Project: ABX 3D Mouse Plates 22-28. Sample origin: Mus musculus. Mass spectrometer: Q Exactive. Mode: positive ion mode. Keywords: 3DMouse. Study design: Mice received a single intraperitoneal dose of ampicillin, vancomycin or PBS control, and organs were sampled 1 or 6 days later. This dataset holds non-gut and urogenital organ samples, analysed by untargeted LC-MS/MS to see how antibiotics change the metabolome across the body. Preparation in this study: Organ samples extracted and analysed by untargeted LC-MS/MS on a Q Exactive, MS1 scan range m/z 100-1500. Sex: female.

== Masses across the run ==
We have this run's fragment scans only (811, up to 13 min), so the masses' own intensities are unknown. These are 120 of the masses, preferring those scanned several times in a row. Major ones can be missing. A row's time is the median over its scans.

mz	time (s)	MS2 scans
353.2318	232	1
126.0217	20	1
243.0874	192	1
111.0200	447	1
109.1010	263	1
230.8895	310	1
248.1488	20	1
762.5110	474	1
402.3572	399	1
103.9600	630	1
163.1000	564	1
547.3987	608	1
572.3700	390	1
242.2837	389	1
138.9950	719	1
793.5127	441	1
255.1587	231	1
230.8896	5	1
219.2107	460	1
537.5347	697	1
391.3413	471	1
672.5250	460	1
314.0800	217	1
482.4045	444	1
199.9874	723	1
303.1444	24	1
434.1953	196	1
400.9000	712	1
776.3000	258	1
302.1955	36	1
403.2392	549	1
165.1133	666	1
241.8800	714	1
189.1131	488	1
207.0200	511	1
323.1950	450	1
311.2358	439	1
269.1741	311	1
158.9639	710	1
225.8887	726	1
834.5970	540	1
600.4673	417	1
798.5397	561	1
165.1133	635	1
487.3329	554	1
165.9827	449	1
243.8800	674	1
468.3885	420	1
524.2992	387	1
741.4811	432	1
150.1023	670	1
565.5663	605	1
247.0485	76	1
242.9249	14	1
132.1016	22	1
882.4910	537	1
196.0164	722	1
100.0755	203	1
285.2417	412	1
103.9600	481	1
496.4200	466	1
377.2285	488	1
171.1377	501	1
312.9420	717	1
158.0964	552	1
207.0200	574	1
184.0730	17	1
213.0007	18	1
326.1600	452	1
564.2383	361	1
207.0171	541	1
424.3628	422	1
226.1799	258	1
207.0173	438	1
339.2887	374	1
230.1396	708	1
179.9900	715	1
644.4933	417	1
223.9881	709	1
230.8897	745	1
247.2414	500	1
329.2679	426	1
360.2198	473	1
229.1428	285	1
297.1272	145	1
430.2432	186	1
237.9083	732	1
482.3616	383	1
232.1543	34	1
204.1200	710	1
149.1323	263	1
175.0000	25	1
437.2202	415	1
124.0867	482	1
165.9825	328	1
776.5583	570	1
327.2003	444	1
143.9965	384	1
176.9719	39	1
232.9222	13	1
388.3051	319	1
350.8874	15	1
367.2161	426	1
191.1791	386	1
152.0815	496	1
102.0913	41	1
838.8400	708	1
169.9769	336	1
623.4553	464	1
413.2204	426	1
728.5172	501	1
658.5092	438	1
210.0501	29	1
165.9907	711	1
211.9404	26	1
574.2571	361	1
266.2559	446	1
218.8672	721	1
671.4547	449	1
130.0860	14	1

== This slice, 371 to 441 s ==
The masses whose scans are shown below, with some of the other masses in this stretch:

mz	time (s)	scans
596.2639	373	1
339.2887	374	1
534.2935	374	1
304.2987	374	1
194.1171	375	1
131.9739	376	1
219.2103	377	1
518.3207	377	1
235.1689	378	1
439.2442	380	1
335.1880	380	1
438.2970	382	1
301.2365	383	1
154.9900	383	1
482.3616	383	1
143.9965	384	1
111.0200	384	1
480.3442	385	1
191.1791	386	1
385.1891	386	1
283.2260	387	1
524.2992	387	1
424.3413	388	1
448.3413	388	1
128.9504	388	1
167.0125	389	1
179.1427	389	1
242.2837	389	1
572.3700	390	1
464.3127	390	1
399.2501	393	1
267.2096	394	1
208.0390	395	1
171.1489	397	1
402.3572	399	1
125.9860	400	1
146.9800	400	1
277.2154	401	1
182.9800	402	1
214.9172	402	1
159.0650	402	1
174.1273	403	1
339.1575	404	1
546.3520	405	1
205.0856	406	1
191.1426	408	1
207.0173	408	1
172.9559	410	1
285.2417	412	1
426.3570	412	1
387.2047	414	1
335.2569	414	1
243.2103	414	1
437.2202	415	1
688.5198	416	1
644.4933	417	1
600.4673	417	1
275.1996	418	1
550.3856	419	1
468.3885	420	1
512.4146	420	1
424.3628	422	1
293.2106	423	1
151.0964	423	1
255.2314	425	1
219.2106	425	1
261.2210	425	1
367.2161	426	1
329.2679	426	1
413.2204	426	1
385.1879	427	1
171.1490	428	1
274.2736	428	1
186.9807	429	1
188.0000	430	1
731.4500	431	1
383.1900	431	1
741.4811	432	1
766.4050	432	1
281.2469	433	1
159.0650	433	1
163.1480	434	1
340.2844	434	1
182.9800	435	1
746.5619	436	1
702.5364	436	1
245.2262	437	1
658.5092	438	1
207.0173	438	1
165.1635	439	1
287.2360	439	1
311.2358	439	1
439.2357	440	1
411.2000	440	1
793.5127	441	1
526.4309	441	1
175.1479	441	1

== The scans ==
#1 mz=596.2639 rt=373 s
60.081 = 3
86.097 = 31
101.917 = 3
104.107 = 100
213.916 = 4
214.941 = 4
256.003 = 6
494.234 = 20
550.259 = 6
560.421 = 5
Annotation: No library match. Tentative formulas, best first: C31H43NNaO7S+, score 0.17. By mass alone: 104.107 C5H14NO+, 86.097 C5H12N+. Commonly read as 104.107 (choline), 86.097 (leucine or isoleucine immonium), though other structures fit.

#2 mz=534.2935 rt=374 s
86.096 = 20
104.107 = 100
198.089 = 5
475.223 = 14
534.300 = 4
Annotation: Likely the lipid LPC 16:0 (C24H50NO7P, [M+K]+). Confidence 0.81.
Peaks: 534.300 precursor | 475.223 C21H41KO7P+ loss of C3H9N | 104.107 C5H14NO+ | 86.096 C5H12N+

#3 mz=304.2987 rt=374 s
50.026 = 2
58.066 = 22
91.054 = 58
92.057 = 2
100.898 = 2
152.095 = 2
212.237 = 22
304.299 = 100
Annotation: [M]+ of C21H38N; probably Benzododecinium, CCCCCCCCCCCC[N+](C)(C)Cc1ccccc1 or a near isomer. Confidence 0.76.
Peaks: 304.299 precursor | 212.237 C14H30N+ loss of C7H8 | 91.054 C7H7+ | 58.066 C3H8N+

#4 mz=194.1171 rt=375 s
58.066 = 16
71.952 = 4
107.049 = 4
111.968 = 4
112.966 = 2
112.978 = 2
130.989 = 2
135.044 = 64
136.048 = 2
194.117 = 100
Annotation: Tentatively (4-carboxyphenyl)methyl-trimethylazanium, C[N+](C)(C)Cc1ccc(C(=O)O)cc1 (C11H16NO2, [M]+). Confidence 0.57.
Ranked candidates for C11H16NO2 [M]+: (4-carboxyphenyl)methyl-trimethylazanium, C[N+](C)(C)Cc1ccc(C(=O)O)cc1, p=57% | (3-carboxyphenyl)methyl-trimethylazanium, C[N+](C)(C)Cc1cccc(C(=O)O)c1, p=6% | other, p=37%
Peaks: 194.117 precursor | 135.044 C8H7O2+ loss of C3H9N | 107.049 C7H7O+ loss of C4H9NO | 58.066 C3H8N+

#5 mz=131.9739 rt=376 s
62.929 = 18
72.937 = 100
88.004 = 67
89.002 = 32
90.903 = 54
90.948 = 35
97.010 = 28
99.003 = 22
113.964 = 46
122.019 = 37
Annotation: Reads as inorganic or metal-containing ion. Confidence 0.80.

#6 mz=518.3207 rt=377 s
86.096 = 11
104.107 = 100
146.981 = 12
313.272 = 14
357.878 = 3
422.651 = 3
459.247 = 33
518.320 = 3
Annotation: Comes out with scan 2, and the two masses fit one molecule, C24H50NO7P, as [M+K]+ there and [M+Na]+ here. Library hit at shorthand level: LPC 16:0 | C24H50NO7P | [M+Na]+.
Peaks: 518.320 precursor | 459.247 C21H41NaO7P+ loss of C3H9N | 313.272 C19H37O3+ | 146.981 C2H5NaO4P+ | 104.107 C5H14NO+ | 86.096 C5H12N+

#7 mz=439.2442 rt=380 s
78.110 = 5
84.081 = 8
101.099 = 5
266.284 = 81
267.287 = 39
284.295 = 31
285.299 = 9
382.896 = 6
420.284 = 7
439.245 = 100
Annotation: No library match. No formula scored well. By mass alone: 84.081 C5H10N+.

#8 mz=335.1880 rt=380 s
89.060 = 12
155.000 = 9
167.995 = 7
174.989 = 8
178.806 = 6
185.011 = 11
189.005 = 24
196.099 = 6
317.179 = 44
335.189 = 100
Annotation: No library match. No formula scored well. Mass differences fit H2O to 317.179. By mass alone: 89.060 C4H9O2+. Commonly read as 89.060 (polyethylene glycol unit), though other structures fit.

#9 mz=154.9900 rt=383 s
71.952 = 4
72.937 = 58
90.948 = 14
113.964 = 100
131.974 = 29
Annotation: Reads as inorganic or metal-containing ion. Confidence 0.80.

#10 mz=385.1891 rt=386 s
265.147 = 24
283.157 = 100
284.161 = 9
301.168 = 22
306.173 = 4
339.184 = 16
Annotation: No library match. Tentative formulas, best first: C17H29N4O4S+, score 0.33. Mass differences fit CH2O2 to 339.184.

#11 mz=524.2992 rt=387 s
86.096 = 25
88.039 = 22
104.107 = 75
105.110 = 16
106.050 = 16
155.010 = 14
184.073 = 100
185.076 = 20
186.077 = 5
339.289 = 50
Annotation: A weak lead: LPS 18:1, C24H46NO9P, [M+H]+. Confidence 0.50.
Peaks: 339.289 C21H39O3+ | 184.073 C5H15NO4P+ | 155.010 C3H8O5P+ | 106.050 C3H8NO3+ | 104.107 C5H14NO+ | 88.039 C3H6NO2+ | 86.096 C5H12N+

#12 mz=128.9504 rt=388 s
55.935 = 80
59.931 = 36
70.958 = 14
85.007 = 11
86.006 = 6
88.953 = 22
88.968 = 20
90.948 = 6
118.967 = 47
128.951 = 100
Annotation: Reads as inorganic or metal-containing ion. Confidence 0.80.

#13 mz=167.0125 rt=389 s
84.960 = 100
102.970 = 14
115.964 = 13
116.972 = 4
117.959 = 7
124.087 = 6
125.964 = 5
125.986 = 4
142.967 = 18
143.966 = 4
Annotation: Reads as inorganic or metal-containing ion. Confidence 0.80.

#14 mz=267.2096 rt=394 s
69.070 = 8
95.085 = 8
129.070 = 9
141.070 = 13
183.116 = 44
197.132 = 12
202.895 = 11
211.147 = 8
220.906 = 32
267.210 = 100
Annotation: Best ion formula, uncertain: C20H27+. Confidence 0.62.
Peaks: 267.210 precursor | 211.147 C16H19+ loss of C4H8 | 197.132 C15H17+ loss of C5H10 | 183.116 C14H15+ loss of C6H12 | 141.070 C11H9+ | 129.070 C10H9+ | 95.085 C7H11+ | 69.070 C5H9+

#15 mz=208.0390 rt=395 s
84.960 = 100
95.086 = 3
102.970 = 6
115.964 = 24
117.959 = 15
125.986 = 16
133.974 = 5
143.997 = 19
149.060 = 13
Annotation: Likely calcium adduct ion: CaC7H10N3O2+. Confidence 0.80.

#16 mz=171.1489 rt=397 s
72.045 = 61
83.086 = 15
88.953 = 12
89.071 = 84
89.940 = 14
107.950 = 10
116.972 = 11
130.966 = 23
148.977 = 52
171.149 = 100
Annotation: Tentatively 3-Cyclohexyl-1,1-dimethylurea, CN(C)C(=O)NC1CCCCC1 (C9H18N2O, [M+H]+). Confidence 0.59.
Ranked candidates for C9H18N2O [M+H]+: 3-Cyclohexyl-1,1-dimethylurea, CN(C)C(=O)NC1CCCCC1, p=59% | other, p=41%
Peaks: 171.149 precursor | 89.071 C3H9N2O+ loss of C6H10 | 83.086 C6H11+ loss of C3H8N2O | 72.045 C3H6NO+ loss of C6H13N

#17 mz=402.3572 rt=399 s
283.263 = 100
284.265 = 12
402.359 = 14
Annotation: Tentatively 2-hexadecanoyloxyethyl-bis(2-hydroxyethyl)-methylazanium, CCCCCCCCCCCCCCCC(=O)OCC[N+](C)(CCO)CCO or a related isomer (C23H48NO4, [M]+). Confidence 0.70.
Peaks: 402.359 precursor | 283.263 C18H35O2+

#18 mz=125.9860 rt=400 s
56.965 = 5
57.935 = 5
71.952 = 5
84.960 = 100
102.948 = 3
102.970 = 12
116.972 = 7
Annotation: Reads as inorganic or metal-containing ion. Confidence 0.80.

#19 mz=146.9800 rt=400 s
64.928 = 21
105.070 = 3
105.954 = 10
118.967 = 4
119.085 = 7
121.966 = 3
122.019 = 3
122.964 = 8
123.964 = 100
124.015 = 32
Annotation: Reads as inorganic or metal-containing ion. Confidence 0.80.

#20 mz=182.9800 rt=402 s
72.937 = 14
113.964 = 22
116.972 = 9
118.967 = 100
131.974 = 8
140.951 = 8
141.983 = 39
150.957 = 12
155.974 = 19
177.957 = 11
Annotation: Reads as inorganic or metal-containing ion. Confidence 0.80.

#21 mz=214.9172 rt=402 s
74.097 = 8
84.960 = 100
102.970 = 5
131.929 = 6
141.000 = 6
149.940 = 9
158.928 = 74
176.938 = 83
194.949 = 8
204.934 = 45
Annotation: Reads as inorganic or metal-containing ion. Confidence 0.80.

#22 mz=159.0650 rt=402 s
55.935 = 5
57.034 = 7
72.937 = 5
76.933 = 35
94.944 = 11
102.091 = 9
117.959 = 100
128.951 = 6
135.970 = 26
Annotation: Reads as inorganic or metal-containing ion. Confidence 0.80.

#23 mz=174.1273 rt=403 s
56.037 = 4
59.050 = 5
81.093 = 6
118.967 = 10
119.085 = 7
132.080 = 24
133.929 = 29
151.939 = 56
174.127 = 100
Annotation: Ion C12H16N+, likely [M+H]+ of C12H15N; structure open.

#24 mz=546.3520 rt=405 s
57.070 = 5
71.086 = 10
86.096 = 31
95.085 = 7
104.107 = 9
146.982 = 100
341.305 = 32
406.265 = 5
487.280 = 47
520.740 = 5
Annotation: Ion C26H54NNaO7P+, likely [M+Na]+ of C26H54NO7P; structure open. Confidence 0.97.
Peaks: 487.280 C23H45NaO7P+ loss of C3H9N | 341.305 C21H41O3+ | 146.982 C2H5NaO4P+ | 104.107 C5H14NO+ | 95.085 C7H11+ | 86.096 C5H12N+ | 71.086 C5H11+ | 57.070 C4H9+

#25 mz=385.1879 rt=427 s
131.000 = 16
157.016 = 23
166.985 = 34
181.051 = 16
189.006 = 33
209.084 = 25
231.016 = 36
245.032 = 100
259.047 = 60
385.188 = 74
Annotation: Reads as metal adduct ion. Confidence 0.84.

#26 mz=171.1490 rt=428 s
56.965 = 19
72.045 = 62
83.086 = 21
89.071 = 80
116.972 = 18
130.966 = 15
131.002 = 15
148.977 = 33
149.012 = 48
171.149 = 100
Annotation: Ion C9H19N2O+, likely [M+H]+ of C9H18N2O; structure open. This scan alone may not settle the call. Confidence 0.91.
Ranked candidates for C9H18N2O [M+H]+: 3-Cyclohexyl-1,1-dimethylurea, CN(C)C(=O)NC1CCCCC1, p=42% | other, p=58%
Peaks: 171.149 precursor | 89.071 C3H9N2O+ loss of C6H10 | 83.086 C6H11+ loss of C3H8N2O | 72.045 C3H6NO+ loss of C6H13N

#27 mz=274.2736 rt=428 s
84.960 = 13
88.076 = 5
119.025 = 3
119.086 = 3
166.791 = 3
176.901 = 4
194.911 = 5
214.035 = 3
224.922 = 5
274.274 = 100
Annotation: Best ion formula, uncertain: C16H36NO2+.

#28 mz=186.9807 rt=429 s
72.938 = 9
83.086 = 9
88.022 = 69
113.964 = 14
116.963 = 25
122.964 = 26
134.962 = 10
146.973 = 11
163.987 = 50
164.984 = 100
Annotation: Reads as inorganic or metal-containing ion. This scan alone may not settle the call. Confidence 0.78.

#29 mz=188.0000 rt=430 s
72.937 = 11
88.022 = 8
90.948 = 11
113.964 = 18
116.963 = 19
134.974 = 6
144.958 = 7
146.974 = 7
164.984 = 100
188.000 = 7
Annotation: Reads as inorganic or metal-containing ion. Confidence 0.80.

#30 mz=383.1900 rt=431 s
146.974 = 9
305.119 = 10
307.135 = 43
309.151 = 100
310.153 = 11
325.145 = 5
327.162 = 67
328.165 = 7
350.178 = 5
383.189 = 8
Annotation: Likely iron adduct ion: FeC14H37N3O3S+. Confidence 0.61.

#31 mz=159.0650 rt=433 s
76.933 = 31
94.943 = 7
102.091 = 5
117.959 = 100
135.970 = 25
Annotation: Reads as inorganic or metal-containing ion. Confidence 0.80.

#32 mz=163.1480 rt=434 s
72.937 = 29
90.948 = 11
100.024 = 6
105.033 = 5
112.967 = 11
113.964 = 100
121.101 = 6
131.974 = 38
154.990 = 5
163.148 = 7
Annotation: Ion formula C12H19+; adduct and structure open. This scan alone may not settle the call. Much of the strong signal is not assigned to this ion.

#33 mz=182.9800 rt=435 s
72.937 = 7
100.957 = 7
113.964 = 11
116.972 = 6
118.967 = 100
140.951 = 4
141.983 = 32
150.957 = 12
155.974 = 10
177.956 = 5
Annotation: Reads as inorganic or metal-containing ion. Confidence 0.80.

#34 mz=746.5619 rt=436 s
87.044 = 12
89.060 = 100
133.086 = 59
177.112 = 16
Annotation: Ion C37H80NO13+, likely [M+NH4]+ of C37H76O13; structure open. Confidence 0.89.
Ranked candidates for C37H76O13 [M+NH4]+: CCCCCCCCCCCCCOCCOCCOCCOCCOCCOCCOCCOCCOCCOCCOCCOCCO, p=46% | CC(C)CCCCCCCCCCOCCOCCOCCOCCOCCOCCOCCOCCOCCOCCOCCOCCO, p=4% | other, p=50%
Peaks: 177.112 C8H17O4+ | 133.086 C6H13O3+ | 89.060 C4H9O2+ | 87.044 C4H7O2+

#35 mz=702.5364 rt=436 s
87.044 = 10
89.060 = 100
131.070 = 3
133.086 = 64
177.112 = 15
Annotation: Best ion formula, uncertain: C35H76NO12+. Confidence 0.58.
Ranked candidates for C35H72O12 [M+NH4]+: CCCCCCCCCCCCCOCCOCCOCCOCCOCCOCCOCCOCCOCCOCCOCCO, p=41% | other, p=59%
Peaks: 177.112 C8H17O4+ | 133.086 C6H13O3+ | 89.060 C4H9O2+ | 87.044 C4H7O2+

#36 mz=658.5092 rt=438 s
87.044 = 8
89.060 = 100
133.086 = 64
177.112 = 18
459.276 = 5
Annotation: Ion C33H72NO11+, likely [M+NH4]+ of C33H68O11; structure open. Confidence 0.78.
Ranked candidates for C33H68O11 [M+NH4]+: C13-Alcohol-10-ethoxylate, CCCCCCCCCCCCCOCCOCCOCCOCCOCCOCCOCCOCCOCCOCCO, p=23% | CCCCCCCCCCCC(C)OCCOCCOCCOCCOCCOCCOCCOCCOCCOCCO, p=20% | CC(C)CCCCCCCCCCOCCOCCOCCOCCOCCOCCOCCOCCOCCOCCO, p=5% | other, p=52%
Peaks: 177.112 C8H17O4+ | 133.086 C6H13O3+ | 89.060 C4H9O2+ | 87.044 C4H7O2+

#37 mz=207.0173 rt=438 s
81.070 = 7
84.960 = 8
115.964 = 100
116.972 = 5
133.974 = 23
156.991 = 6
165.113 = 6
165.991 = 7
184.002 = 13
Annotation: Reads as inorganic or metal-containing ion. This scan alone may not settle the call. Confidence 0.78.

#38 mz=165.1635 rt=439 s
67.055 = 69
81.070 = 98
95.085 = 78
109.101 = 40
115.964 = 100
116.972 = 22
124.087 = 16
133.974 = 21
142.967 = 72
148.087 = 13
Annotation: Ion formula C12H21+; adduct and structure open. Confidence 0.93.
Peaks: 109.101 C8H13+ loss of C4H8 | 95.085 C7H11+ loss of C5H10 | 81.070 C6H9+ loss of C6H12 | 67.055 C5H7+ loss of C7H14

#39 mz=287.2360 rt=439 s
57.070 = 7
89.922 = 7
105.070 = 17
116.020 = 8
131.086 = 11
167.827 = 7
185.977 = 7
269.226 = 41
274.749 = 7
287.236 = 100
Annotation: Ion C20H31O+, likely [M+H]+ of C20H30O; structure open. Confidence 0.70.
Ranked candidates: Drostanolone, CC1CC2(C)C(CCC3C4CCC(O)C4(C)CCC32)CC1=O as [M+H-H2O]+, p=15% | CC1CCC(C(C)C)C(O)(Cc2ccc3c(c2)CCC3)C1 as [M+H]+, p=3% | other, p=82%
Peaks: 287.236 precursor | 269.226 C20H29+ loss of H2O | 131.086 C10H11+ | 105.070 C8H9+ | 57.070 C4H9+

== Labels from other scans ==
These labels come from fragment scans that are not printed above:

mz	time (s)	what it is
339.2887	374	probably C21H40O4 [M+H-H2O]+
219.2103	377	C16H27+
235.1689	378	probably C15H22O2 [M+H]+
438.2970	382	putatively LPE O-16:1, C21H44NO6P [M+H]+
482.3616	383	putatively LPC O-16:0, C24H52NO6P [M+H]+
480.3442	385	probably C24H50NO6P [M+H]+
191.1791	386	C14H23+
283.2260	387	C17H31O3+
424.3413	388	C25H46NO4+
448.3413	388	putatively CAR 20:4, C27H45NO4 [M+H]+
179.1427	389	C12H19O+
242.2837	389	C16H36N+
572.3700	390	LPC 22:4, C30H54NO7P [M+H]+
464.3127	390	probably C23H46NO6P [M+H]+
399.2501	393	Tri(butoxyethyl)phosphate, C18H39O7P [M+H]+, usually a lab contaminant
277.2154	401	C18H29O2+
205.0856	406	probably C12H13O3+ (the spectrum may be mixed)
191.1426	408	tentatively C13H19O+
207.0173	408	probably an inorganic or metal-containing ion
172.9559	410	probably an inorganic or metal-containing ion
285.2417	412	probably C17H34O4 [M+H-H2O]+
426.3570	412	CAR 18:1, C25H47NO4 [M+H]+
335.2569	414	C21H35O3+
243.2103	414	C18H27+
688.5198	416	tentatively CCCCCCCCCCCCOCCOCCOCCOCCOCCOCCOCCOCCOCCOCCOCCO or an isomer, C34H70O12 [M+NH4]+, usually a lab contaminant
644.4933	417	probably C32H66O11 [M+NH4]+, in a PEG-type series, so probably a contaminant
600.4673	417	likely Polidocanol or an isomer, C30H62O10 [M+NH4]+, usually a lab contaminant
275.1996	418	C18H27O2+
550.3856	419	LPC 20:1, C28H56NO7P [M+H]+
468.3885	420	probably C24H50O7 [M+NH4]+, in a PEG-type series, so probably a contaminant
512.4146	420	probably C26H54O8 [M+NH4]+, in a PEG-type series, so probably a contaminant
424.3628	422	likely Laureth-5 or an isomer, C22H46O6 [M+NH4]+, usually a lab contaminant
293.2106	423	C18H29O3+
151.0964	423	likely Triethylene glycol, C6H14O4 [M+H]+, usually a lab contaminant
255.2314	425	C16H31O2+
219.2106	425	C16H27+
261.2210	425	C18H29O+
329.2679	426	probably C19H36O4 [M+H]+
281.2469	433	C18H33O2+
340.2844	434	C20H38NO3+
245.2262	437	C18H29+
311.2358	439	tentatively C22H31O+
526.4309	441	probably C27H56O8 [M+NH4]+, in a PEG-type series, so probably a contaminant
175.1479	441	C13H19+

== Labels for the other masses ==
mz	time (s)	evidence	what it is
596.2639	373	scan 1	unknown
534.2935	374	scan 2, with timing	probably [M+K]+ of the molecule that gives 518.3207 (putatively LPC 16:0)
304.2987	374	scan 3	likely Benzododecinium or an isomer, C21H38N [M]+, usually a lab contaminant
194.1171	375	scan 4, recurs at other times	tentatively (4-carboxyphenyl)methyl-trimethylazanium, C11H16NO2 [M]+, usually a lab contaminant (perhaps background, or a peak's tail)
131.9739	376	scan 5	probably an inorganic or metal-containing ion
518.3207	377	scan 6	putatively LPC 16:0, C24H50NO7P [M+Na]+
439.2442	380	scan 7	unknown
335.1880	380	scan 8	unknown
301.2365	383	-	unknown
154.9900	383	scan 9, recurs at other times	probably an inorganic or metal-containing ion (perhaps background, or a peak's tail)
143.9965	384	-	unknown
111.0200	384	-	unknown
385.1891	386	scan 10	unknown
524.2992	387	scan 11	tentatively LPS 18:1, C24H46NO9P [M+H]+
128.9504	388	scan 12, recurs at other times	probably an inorganic or metal-containing ion (perhaps background, or a peak's tail)
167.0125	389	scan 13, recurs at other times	probably an inorganic or metal-containing ion (perhaps background, or a peak's tail)
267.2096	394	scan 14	tentatively C20H27+
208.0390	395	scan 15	probably a calcium adduct ion
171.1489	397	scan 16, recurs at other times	tentatively 3-Cyclohexyl-1,1-dimethylurea, C9H18N2O [M+H]+ (perhaps background, or a peak's tail)
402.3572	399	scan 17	tentatively 2-hexadecanoyloxyethyl-bis(2-hydroxyethyl)-methylazanium or an isomer, C23H48NO4 [M]+, usually a lab contaminant
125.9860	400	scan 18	probably an inorganic or metal-containing ion
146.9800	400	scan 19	probably an inorganic or metal-containing ion
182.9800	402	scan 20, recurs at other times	probably an inorganic or metal-containing ion (perhaps background, or a peak's tail)
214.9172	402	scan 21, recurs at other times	probably an inorganic or metal-containing ion (perhaps background, or a peak's tail)
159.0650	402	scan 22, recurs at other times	probably an inorganic or metal-containing ion (perhaps background, or a peak's tail)
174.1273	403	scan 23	probably C12H15N [M+H]+
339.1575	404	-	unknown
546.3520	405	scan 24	probably C26H54NO7P [M+Na]+
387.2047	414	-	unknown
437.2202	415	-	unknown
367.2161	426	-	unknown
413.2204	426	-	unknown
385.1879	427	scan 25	probably a metal adduct ion
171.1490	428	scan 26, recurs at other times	probably C9H18N2O [M+H]+ (perhaps background, or a peak's tail)
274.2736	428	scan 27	tentatively C16H36NO2+
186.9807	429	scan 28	probably an inorganic or metal-containing ion
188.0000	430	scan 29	probably an inorganic or metal-containing ion
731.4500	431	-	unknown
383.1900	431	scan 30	probably an iron adduct ion
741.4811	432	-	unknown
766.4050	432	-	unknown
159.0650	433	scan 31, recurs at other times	probably an inorganic or metal-containing ion (perhaps background, or a peak's tail)
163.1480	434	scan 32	probably C12H19+ (the spectrum may be mixed)
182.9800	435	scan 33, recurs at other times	probably an inorganic or metal-containing ion (perhaps background, or a peak's tail)
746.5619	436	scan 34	probably C37H76O13 [M+NH4]+
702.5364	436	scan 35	tentatively C35H76NO12+
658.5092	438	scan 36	probably C33H68O11 [M+NH4]+
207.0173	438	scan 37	probably an inorganic or metal-containing ion
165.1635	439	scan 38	C12H21+
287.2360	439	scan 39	probably C20H30O [M+H]+
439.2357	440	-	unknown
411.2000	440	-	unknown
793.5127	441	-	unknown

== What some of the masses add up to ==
- At 377 s, 2 masses probably come from one molecule, putatively LPC 16:0 (C24H50NO7P): 518.3207 [M+Na]+ and 534.2935 [M+K]+.